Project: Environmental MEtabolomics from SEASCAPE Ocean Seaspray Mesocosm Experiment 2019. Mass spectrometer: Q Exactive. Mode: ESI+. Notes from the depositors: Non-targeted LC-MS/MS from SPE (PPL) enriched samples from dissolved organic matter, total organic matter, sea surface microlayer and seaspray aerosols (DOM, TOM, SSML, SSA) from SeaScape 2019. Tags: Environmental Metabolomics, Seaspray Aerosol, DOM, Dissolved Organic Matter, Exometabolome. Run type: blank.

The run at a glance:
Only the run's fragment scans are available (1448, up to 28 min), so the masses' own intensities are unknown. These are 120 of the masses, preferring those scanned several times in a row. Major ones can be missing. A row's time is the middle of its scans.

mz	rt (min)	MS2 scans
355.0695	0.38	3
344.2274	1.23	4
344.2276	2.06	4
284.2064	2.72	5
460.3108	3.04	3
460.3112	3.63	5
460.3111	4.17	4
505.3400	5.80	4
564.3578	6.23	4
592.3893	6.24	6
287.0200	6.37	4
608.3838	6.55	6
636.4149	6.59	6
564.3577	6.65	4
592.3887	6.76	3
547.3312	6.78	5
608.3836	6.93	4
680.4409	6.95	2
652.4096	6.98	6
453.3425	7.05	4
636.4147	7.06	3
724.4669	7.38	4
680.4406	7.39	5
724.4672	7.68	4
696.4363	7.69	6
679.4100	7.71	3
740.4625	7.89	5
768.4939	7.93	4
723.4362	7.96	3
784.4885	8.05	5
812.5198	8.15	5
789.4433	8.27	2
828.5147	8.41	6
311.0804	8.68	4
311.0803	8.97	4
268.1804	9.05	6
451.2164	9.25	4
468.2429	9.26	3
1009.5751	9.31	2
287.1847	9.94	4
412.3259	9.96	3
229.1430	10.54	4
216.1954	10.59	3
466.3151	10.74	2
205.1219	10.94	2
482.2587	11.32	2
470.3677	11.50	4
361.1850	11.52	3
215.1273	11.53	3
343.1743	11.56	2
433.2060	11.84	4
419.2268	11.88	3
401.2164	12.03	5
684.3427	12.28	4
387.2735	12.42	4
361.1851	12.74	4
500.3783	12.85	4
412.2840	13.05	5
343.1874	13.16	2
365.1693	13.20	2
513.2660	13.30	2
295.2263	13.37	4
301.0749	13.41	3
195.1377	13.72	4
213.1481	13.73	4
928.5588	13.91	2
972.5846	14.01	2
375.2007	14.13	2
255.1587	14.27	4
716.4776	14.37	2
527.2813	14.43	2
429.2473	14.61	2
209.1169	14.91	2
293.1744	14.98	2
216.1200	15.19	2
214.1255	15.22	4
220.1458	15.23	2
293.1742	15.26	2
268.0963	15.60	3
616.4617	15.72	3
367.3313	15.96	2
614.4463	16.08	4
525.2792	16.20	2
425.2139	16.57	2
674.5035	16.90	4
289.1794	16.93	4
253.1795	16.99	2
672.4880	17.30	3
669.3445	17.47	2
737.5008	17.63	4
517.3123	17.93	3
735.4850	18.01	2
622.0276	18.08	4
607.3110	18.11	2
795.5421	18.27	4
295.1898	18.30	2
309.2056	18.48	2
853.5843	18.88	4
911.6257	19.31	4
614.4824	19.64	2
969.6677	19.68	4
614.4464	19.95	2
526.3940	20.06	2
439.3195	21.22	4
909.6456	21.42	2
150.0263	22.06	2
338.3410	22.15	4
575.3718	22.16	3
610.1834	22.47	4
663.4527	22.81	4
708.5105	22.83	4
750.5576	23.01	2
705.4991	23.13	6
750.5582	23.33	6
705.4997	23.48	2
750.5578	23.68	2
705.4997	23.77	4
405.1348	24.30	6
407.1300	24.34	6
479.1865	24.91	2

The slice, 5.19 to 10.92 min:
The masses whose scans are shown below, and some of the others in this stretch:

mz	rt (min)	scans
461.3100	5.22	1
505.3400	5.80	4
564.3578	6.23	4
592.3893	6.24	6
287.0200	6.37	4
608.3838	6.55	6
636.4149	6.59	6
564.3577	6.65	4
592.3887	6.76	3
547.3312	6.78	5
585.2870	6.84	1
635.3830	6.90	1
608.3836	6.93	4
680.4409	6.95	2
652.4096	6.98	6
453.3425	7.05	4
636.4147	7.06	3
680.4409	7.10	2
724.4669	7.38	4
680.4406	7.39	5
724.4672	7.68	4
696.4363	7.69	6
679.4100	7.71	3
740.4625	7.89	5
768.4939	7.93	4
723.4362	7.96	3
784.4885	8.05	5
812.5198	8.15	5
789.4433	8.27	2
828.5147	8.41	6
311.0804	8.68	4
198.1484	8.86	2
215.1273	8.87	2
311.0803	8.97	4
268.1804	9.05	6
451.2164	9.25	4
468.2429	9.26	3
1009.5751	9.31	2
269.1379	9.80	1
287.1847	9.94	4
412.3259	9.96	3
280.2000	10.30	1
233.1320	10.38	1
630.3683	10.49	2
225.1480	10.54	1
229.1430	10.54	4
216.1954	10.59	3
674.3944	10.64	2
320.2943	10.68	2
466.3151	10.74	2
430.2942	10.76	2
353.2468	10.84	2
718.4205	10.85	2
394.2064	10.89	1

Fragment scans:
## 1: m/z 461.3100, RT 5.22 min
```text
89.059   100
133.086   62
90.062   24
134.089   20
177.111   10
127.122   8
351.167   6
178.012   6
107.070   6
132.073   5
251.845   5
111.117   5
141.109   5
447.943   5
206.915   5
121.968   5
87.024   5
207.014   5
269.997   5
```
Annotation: Candidate ion formulas, none certain: C24H45O8+ 0.27. Fragments with one fitting formula: 133.086 C6H13O3+, 127.122 C7H15N2+, 107.070 C4H11O3+, 89.059 C4H9O2+.

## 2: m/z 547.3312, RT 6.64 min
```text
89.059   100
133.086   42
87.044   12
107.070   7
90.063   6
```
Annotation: Likely dodecaethylene glycol, OCCOCCOCCOCCOCCOCCOCCOCCOCCOCCOCCOCCO (C24H50O13, [M+H]+). Confidence 0.84. Class: Organooxygen compounds.
Peak formulas, by exact mass: 133.086: C6H13O3+ (piece *CCOCCOCCO); 107.070: C4H11O3+ (piece *OCCOCCO); 89.059: C4H9O2+ (piece *CCOCCO); 87.044: C4H7O2+
Possible structures for C24H50O13 [M+H]+ (probability): dodecaethylene glycol, OCCOCCOCCOCCOCCOCCOCCOCCOCCOCCOCCOCCO (0.84); something else (0.16)

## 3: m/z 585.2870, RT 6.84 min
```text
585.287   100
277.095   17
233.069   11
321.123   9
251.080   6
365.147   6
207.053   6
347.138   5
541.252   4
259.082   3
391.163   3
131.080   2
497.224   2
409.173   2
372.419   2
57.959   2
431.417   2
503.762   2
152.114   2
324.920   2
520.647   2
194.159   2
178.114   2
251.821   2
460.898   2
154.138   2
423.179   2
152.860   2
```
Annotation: Comes out with scan 2, and the two masses fit one molecule, C24H50O13, as [M+H]+ there and [M+K]+ here. So this ion is probably C24H50KO13+.

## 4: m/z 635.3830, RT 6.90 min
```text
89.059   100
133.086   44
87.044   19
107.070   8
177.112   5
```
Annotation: [M+H]+ of C28H58O15; probably HO-PEG14-OH, OCCOCCOCCOCCOCCOCCOCCOCCOCCOCCOCCOCCOCCOCCO or a near isomer. Confidence 0.81. Class: Organooxygen compounds.
Peak formulas, by exact mass: 177.112: C8H17O4+; 133.086: C6H13O3+; 107.070: C4H11O3+; 89.059: C4H9O2+; 87.044: C4H7O2+
Possible structures for C28H58O15 [M+H]+ (probability): HO-PEG14-OH, OCCOCCOCCOCCOCCOCCOCCOCCOCCOCCOCCOCCOCCOCCO (0.42); something else (0.58)

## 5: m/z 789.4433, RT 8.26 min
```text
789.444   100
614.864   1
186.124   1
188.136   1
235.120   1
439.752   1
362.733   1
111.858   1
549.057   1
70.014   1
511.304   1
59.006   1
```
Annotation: Composition C34H70NaO18+; not identified further. This ion alone may not settle the call.

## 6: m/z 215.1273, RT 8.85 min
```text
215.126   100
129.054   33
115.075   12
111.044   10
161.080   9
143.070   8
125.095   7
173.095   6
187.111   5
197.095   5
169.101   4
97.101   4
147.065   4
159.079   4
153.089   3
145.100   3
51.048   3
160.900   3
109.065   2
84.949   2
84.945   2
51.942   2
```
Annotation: Tentative composition C11H19O4+. This ion alone may not settle the call. Confidence 0.84.
Peak formulas, by exact mass: 215.126: C11H19O4+ (precursor); 161.080: C7H13O4+ (C4H6 lost); 147.065: C6H11O4+ (C5H8 lost); 143.070: C7H11O3+ (C4H8O lost); 129.054: C6H9O3+ (C5H10O lost); 125.095: C8H13O+ (C3H6O3 lost); 115.075: C6H11O2+ (C5H8O2 lost); 111.044: C6H7O2+ (C5H12O2 lost); 109.065: C7H9O+ (C4H10O3 lost); 97.101: C7H13+ (C4H6O4 lost)

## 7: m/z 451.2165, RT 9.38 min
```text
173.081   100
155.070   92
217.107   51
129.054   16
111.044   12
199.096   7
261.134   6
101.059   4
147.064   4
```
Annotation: C20H35O11+; most likely C20H34O11 as [M+H]+. No structure assigned. Confidence 0.96. Class: Carboxylic acids and derivatives.
Peak formulas, by exact mass: 217.107: C10H17O5+; 199.096: C10H15O4+; 173.081: C8H13O4+; 155.070: C8H11O3+; 129.054: C6H9O3+; 111.044: C6H7O2+; 101.059: C5H9O2+
Possible structures for C20H34O11 [M+H]+ (probability): O=C(O)CCCCC(=O)OCCOCCOC(=O)CCCCC(=O)OCCOCCO (in silico) (0.08); O=C(CCCCC(=O)OCCOCCOC(=O)CCCCC(=O)OCCO)OCCO (in silico) (0.06); something else (0.86)

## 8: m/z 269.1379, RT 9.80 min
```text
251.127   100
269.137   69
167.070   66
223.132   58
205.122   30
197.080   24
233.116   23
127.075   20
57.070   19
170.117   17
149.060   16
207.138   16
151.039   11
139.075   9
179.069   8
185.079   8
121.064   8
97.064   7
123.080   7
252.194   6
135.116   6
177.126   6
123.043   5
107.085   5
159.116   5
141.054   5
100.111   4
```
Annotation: Composition C14H21O5+; not identified further. Confidence 1.00.
Peak formulas, by exact mass: 269.137: C14H21O5+ (precursor); 251.127: C14H19O4+ (H2O lost); 233.116: C14H17O3+ (2 H2O lost); 223.132: C13H19O3+ (CH2O2 lost); 207.138: C13H19O2+ (CH2O3 lost); 205.122: C13H17O2+ (CH2O2 + H2O lost); 197.080: C10H13O4+ (C4H8O lost); 179.069: C10H11O3+ (C4H10O2 lost); 177.126: C12H17O+ (C2H4O4 lost); 167.070: C9H11O3+ (C5H10O2 lost); 159.116: C12H15+ (C2H6O5 lost); 151.039: C8H7O3+ (C6H14O2 lost); 149.060: C9H9O2+ (C5H12O3 lost); 141.054: C7H9O3+ (C7H12O2 lost); 139.075: C8H11O2+ (C6H10O3 lost); 135.116: C10H15+ (C4H6O5 lost); 127.075: C7H11O2+ (C7H10O3 lost); 123.080: C8H11O+ (C6H10O4 lost); 123.043: C7H7O2+ (C7H14O3 lost); 121.064: C8H9O+ (C6H12O4 lost); 107.085: C8H11+ (C6H10O5 lost); 97.064: C6H9O+ (C8H12O4 lost); 57.070: C4H9+

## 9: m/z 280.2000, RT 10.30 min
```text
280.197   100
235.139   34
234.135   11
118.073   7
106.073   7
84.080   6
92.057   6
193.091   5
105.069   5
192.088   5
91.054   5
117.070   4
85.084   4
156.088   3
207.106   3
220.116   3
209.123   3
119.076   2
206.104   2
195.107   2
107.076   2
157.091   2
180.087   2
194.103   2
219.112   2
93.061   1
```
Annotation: Fragments with one fitting formula: 117.070 C9H9+, 105.069 C8H9+, 91.054 C7H7+, 84.080 C5H10N+.

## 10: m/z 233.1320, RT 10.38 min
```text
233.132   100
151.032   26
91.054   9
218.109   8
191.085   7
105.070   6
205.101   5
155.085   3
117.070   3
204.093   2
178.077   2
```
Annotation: Tentative composition C18H17+. Confidence 0.81.
Peak formulas, by exact mass: 233.132: C18H17+ (precursor); 218.109: C17H14+•; 205.101: C16H13+ (C2H4 lost); 191.085: C15H11+ (C3H6 lost); 155.085: C12H11+ (C6H6 lost); 117.070: C9H9+ (C9H8 lost); 105.070: C8H9+ (C10H8 lost); 91.054: C7H7+ (C11H10 lost)

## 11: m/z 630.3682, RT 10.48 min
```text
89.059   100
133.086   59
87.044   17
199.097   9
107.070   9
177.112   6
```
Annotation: Tentative composition C28H56NO14+. Confidence 0.64.
Peak formulas, by exact mass: 199.097: C10H15O4+; 177.112: C8H17O4+; 133.086: C6H13O3+; 107.070: C4H11O3+; 89.059: C4H9O2+; 87.044: C4H7O2+

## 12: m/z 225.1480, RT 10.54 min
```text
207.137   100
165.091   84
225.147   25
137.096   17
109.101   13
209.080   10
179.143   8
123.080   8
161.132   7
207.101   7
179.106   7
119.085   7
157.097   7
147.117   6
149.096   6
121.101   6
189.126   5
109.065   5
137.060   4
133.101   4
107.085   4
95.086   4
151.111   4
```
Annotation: C13H21O3+; most likely C13H20O3 as [M+H]+. No structure assigned. Confidence 0.84.
Peak formulas, by exact mass: 225.147: C13H21O3+ (precursor); 207.137: C13H19O2+ (H2O lost); 189.126: C13H17O+ (2 H2O lost); 179.143: C12H19O+ (CH2O2 lost); 179.106: C11H15O2+ (C2H6O lost); 165.091: C10H13O2+ (C3H8O lost); 161.132: C12H17+ (CH2O2 + H2O lost); 151.111: C10H15O+ (C3H6O2 lost); 149.096: C10H13O+ (C3H8O2 lost); 147.117: C11H15+ (C2H6O3 lost); 137.096: C9H13O+ (C4H8O2 lost); 137.060: C8H9O2+ (C5H12O lost); 133.101: C10H13+ (C3H8O3 lost); 123.080: C8H11O+ (C5H10O2 lost); 121.101: C9H13+ (C4H8O3 lost); 119.085: C9H11+ (C4H10O3 lost); 109.101: C8H13+ (C5H8O3 lost); 109.065: C7H9O+ (C6H12O2 lost); 107.085: C8H11+ (C5H10O3 lost); 95.086: C7H11+ (C6H10O3 lost)

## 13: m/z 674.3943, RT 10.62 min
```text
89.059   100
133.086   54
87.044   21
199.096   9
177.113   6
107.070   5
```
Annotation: Fragments with one fitting formula: 133.086 C6H13O3+, 107.070 C4H11O3+, 89.059 C4H9O2+, 87.044 C4H7O2+.

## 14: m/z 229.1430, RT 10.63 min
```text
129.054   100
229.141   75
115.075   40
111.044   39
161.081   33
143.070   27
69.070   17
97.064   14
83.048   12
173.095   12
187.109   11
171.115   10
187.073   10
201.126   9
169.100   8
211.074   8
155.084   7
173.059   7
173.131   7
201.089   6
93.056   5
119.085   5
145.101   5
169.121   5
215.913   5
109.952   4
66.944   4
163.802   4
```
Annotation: Candidate ion formulas, none certain: C12H21O4+ 0.47. Neutral losses: C5H8 to 161.081. Fragments with one fitting formula: 161.081 C7H13O4+, 143.070 C7H11O3+, 129.054 C6H9O3+, 115.075 C6H11O2+, 111.044 C6H7O2+, 69.070 C5H9+.

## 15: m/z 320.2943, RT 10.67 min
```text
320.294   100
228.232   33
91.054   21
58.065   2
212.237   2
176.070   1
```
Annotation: C21H38NO+; most likely C21H38NO as [M]+. No structure assigned. Confidence 0.93. Class: Benzene and substituted derivatives.
Peak formulas, by exact mass: 320.294: C21H38NO+ (precursor); 228.232: C14H30NO+ (C7H8 lost); 212.237: C14H30N+ (C7H8O lost); 91.054: C7H7+; 58.065: C3H8N+
Possible structures for C21H38NO [M]+ (probability): benzyl-(12-hydroxydodecyl)-dimethylazanium, C[N+](C)(CCCCCCCCCCCCO)Cc1ccccc1 (0.48); benzyl-(2-hydroxydodecyl)-dimethylazanium, CCCCCCCCCCC(O)C[N+](C)(C)Cc1ccccc1 (0.12); benzyl-(11-hydroxydodecyl)-dimethylazanium, CC(O)CCCCCCCCCC[N+](C)(C)Cc1ccccc1 (0.10); something else (0.30)

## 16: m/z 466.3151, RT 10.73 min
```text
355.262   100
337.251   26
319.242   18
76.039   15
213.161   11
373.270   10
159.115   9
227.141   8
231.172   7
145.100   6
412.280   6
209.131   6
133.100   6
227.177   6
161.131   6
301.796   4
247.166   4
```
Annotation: [M+H]+ of C26H43NO6; probably CC(CCC(=O)O)C1CCC2C3C(O)CC4CC(NCC(=O)O)CCC4(C)C3CC(O)C12C or a near isomer. Confidence 0.72. Class: Steroids and steroid derivatives.
Peak formulas, by exact mass: 355.262: C24H35O2+; 337.251: C24H33O+; 319.242: C24H31+; 145.100: C11H13+; 133.100: C10H13+; 76.039: C2H6NO2+
Possible structures for C26H43NO6 [M+H]+ (probability): CC(CCC(=O)O)C1CCC2C3C(O)CC4CC(NCC(=O)O)CCC4(C)C3CC(O)C12C (0.18); CC(CCC(=O)O)C1CCC2C3C(O)CC4CC(OC(=O)CN)CCC4(C)C3CC(O)C12C (0.12); CC(CCC(=O)NCC(=O)O)C1CCC2C3(O)CCC4CC(O)CCC4(C)C3CC(O)C12C (0.04); glycocholic acid, CC(CCC(=O)NCC(=O)O)C1CCC2C3C(O)CC4CC(O)CCC4(C)C3CC(O)C12C (0.03); something else (0.63)

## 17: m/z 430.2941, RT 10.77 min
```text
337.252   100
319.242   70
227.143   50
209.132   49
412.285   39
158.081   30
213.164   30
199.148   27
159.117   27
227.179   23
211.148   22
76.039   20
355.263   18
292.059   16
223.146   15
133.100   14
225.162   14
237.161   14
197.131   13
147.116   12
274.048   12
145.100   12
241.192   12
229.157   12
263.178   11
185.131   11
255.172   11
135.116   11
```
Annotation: Composition C26H40NO4+; not identified further. Confidence 1.00. Class: Steroids and steroid derivatives.
Peak formulas, by exact mass: 412.285: C26H38NO3+ (H2O lost); 355.263: C24H35O2+ (C2H5NO2 lost); 337.252: C24H33O+ (C2H7NO3 lost); 319.242: C24H31+; 227.179: C17H23+; 227.143: C16H19O+; 213.164: C16H21+; 211.148: C16H19+; 209.132: C16H17+; 199.148: C15H19+; 197.131: C15H17+; 185.131: C14H17+; 159.117: C12H15+; 158.081: C7H12NO3+; 147.116: C11H15+; 145.100: C11H13+; 135.116: C10H15+; 133.100: C10H13+; 76.039: C2H6NO2+

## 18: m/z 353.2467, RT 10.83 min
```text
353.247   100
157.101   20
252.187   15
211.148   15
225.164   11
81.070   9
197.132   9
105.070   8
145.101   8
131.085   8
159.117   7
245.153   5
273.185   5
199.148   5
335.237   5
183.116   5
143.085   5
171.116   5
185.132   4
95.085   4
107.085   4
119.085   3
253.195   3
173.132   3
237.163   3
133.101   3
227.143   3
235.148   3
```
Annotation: Composition C24H33O2+; not identified further. Confidence 0.99. Class: Steroids and steroid derivatives.
Peak formulas, by exact mass: 353.247: C24H33O2+ (precursor); 273.185: C18H25O2+ (C6H8 lost); 253.195: C19H25+ (C5H8O2 lost); 252.187: C19H24+•; 245.153: C16H21O2+ (C8H12 lost); 237.163: C18H21+ (C6H12O2 lost); 235.148: C18H19+ (C6H14O2 lost); 227.143: C16H19O+ (C8H14O lost); 225.164: C17H21+ (C7H12O2 lost); 211.148: C16H19+ (C8H14O2 lost); 199.148: C15H19+ (C9H14O2 lost); 197.132: C15H17+ (C9H16O2 lost); 185.132: C14H17+ (C10H16O2 lost); 183.116: C14H15+ (C10H18O2 lost); 173.132: C13H17+ (C11H16O2 lost); 171.116: C13H15+ (C11H18O2 lost); 159.117: C12H15+ (C12H18O2 lost); 157.101: C12H13+ (C12H20O2 lost); 145.101: C11H13+; 143.085: C11H11+; 133.101: C10H13+; 131.085: C10H11+; 119.085: C9H11+; 107.085: C8H11+; 105.070: C8H9+; 95.085: C7H11+; 81.070: C6H9+

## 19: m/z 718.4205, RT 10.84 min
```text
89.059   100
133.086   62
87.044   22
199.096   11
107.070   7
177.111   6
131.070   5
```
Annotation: Candidate ion formulas, none certain: C32H64NO16+ 0.56. If right, neutral C32H60O16, [M+NH4]+. If C32H64NO16+: fragment formulas: 199.096 C10H15O4+, 177.111 C8H17O4+, 133.086 C6H13O3+, 131.070 C6H11O3+, 107.070 C4H11O3+, 89.059 C4H9O2+, 87.044 C4H7O2+.

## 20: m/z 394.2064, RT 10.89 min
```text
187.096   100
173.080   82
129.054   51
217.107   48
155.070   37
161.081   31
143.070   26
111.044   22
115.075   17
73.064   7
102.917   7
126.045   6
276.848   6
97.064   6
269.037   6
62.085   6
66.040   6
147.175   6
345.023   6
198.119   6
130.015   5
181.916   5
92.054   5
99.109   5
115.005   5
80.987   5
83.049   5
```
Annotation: Candidate ion formulas, none certain: C17H32NO9+ 0.79. If C17H32NO9+: assigned product ions: 217.107 C10H17O5+, 187.096 C9H15O4+, 173.080 C8H13O4+, 161.081 C7H13O4+, 155.070 C8H11O3+, 143.070 C7H11O3+, 129.054 C6H9O3+, 115.075 C6H11O2+, 111.044 C6H7O2+, 97.064 C6H9O+, 83.049 C5H7O+, 73.064 C4H9O+.

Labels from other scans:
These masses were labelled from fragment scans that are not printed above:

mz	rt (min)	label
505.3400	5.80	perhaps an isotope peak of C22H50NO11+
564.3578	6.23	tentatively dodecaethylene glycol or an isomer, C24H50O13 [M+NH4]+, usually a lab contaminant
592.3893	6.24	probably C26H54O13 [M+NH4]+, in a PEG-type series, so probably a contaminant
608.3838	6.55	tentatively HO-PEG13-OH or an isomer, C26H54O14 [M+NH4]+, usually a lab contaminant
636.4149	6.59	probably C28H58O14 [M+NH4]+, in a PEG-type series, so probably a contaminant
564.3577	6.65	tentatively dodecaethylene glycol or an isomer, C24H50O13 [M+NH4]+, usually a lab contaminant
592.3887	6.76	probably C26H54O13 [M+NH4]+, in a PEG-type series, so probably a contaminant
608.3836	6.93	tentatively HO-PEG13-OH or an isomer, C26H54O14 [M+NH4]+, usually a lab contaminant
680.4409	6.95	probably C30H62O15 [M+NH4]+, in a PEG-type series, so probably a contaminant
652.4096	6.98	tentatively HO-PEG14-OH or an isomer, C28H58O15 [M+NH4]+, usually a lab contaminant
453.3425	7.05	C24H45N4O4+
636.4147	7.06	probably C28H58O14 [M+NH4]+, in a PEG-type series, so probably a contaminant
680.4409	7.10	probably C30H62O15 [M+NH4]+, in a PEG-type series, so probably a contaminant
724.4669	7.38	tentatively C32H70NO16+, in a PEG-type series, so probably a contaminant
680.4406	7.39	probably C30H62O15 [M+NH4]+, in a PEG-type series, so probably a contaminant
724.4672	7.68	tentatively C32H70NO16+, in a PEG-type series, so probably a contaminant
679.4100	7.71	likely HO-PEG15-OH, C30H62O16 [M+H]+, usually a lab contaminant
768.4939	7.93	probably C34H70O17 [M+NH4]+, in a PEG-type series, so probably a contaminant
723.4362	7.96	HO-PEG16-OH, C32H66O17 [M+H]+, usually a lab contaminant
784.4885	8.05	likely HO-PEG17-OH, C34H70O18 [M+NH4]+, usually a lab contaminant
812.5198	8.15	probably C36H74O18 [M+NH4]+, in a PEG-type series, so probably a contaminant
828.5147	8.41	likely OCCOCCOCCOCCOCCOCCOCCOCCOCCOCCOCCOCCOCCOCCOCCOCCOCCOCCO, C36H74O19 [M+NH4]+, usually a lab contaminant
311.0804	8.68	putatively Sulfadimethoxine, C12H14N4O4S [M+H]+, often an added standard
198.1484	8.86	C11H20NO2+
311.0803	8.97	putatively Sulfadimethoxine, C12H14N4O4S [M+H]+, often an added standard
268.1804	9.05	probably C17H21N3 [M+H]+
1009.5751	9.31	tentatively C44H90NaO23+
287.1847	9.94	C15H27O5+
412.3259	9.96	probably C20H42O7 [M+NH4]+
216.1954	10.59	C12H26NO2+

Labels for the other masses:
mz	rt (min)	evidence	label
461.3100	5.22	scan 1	not assigned
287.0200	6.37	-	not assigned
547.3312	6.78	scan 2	likely dodecaethylene glycol, C24H50O13 [M+H]+, usually a lab contaminant
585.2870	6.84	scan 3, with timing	probably [M+K]+ of the molecule that gives 547.3312 (likely dodecaethylene glycol), usually a lab contaminant
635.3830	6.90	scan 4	likely HO-PEG14-OH or an isomer, C28H58O15 [M+H]+, usually a lab contaminant
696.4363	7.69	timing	probably [M+NH4]+ of the molecule that gives 679.4100 (likely HO-PEG15-OH), usually a lab contaminant
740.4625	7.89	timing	probably [M+NH4]+ of the molecule that gives 723.4362 (HO-PEG16-OH), usually a lab contaminant
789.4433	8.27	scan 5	probably C34H70NaO18+
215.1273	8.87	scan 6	tentatively C11H19O4+
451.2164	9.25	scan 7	probably C20H34O11 [M+H]+
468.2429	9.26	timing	probably [M+NH4]+ of the molecule that gives 451.2164 (C20H34O11)
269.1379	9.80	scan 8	C14H21O5+
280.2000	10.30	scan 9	not assigned
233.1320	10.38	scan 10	tentatively C18H17+
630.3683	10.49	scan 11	tentatively C28H56NO14+, in a PEG-type series, so probably a contaminant
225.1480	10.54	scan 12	probably C13H20O3 [M+H]+
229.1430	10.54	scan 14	not assigned
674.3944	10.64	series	probably an ethoxylated polymer, in a series 44.026 Da apart in neutral mass
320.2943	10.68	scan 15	probably C21H38NO [M]+
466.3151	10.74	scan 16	likely CC(CCC(=O)O)C1CCC2C3C(O)CC4CC(NCC(=O)O)CCC4(C)C3CC(O)C12C or an isomer, C26H43NO6 [M+H]+
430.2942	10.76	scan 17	C26H40NO4+
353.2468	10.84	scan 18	C24H33O2+
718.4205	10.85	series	probably an ethoxylated polymer, in a series 44.026 Da apart in neutral mass
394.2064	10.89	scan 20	not assigned

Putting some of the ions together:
- At 6.78 min, 2 masses probably come from one molecule, likely dodecaethylene glycol (C24H50O13), usually a lab contaminant: 547.3312 [M+H]+ and 585.2870 [M+K]+.
- At 7.71 min, 2 masses probably come from one molecule, likely HO-PEG15-OH (C30H62O16), usually a lab contaminant: 679.4100 [M+H]+ and 696.4363 [M+NH4]+.
- At 7.96 min, 2 masses probably come from one molecule, HO-PEG16-OH (C32H66O17), usually a lab contaminant: 723.4362 [M+H]+ and 740.4625 [M+NH4]+.
- At 9.25 min, 2 masses probably come from one molecule, C20H34O11: 451.2164 [M+H]+ and 468.2429 [M+NH4]+.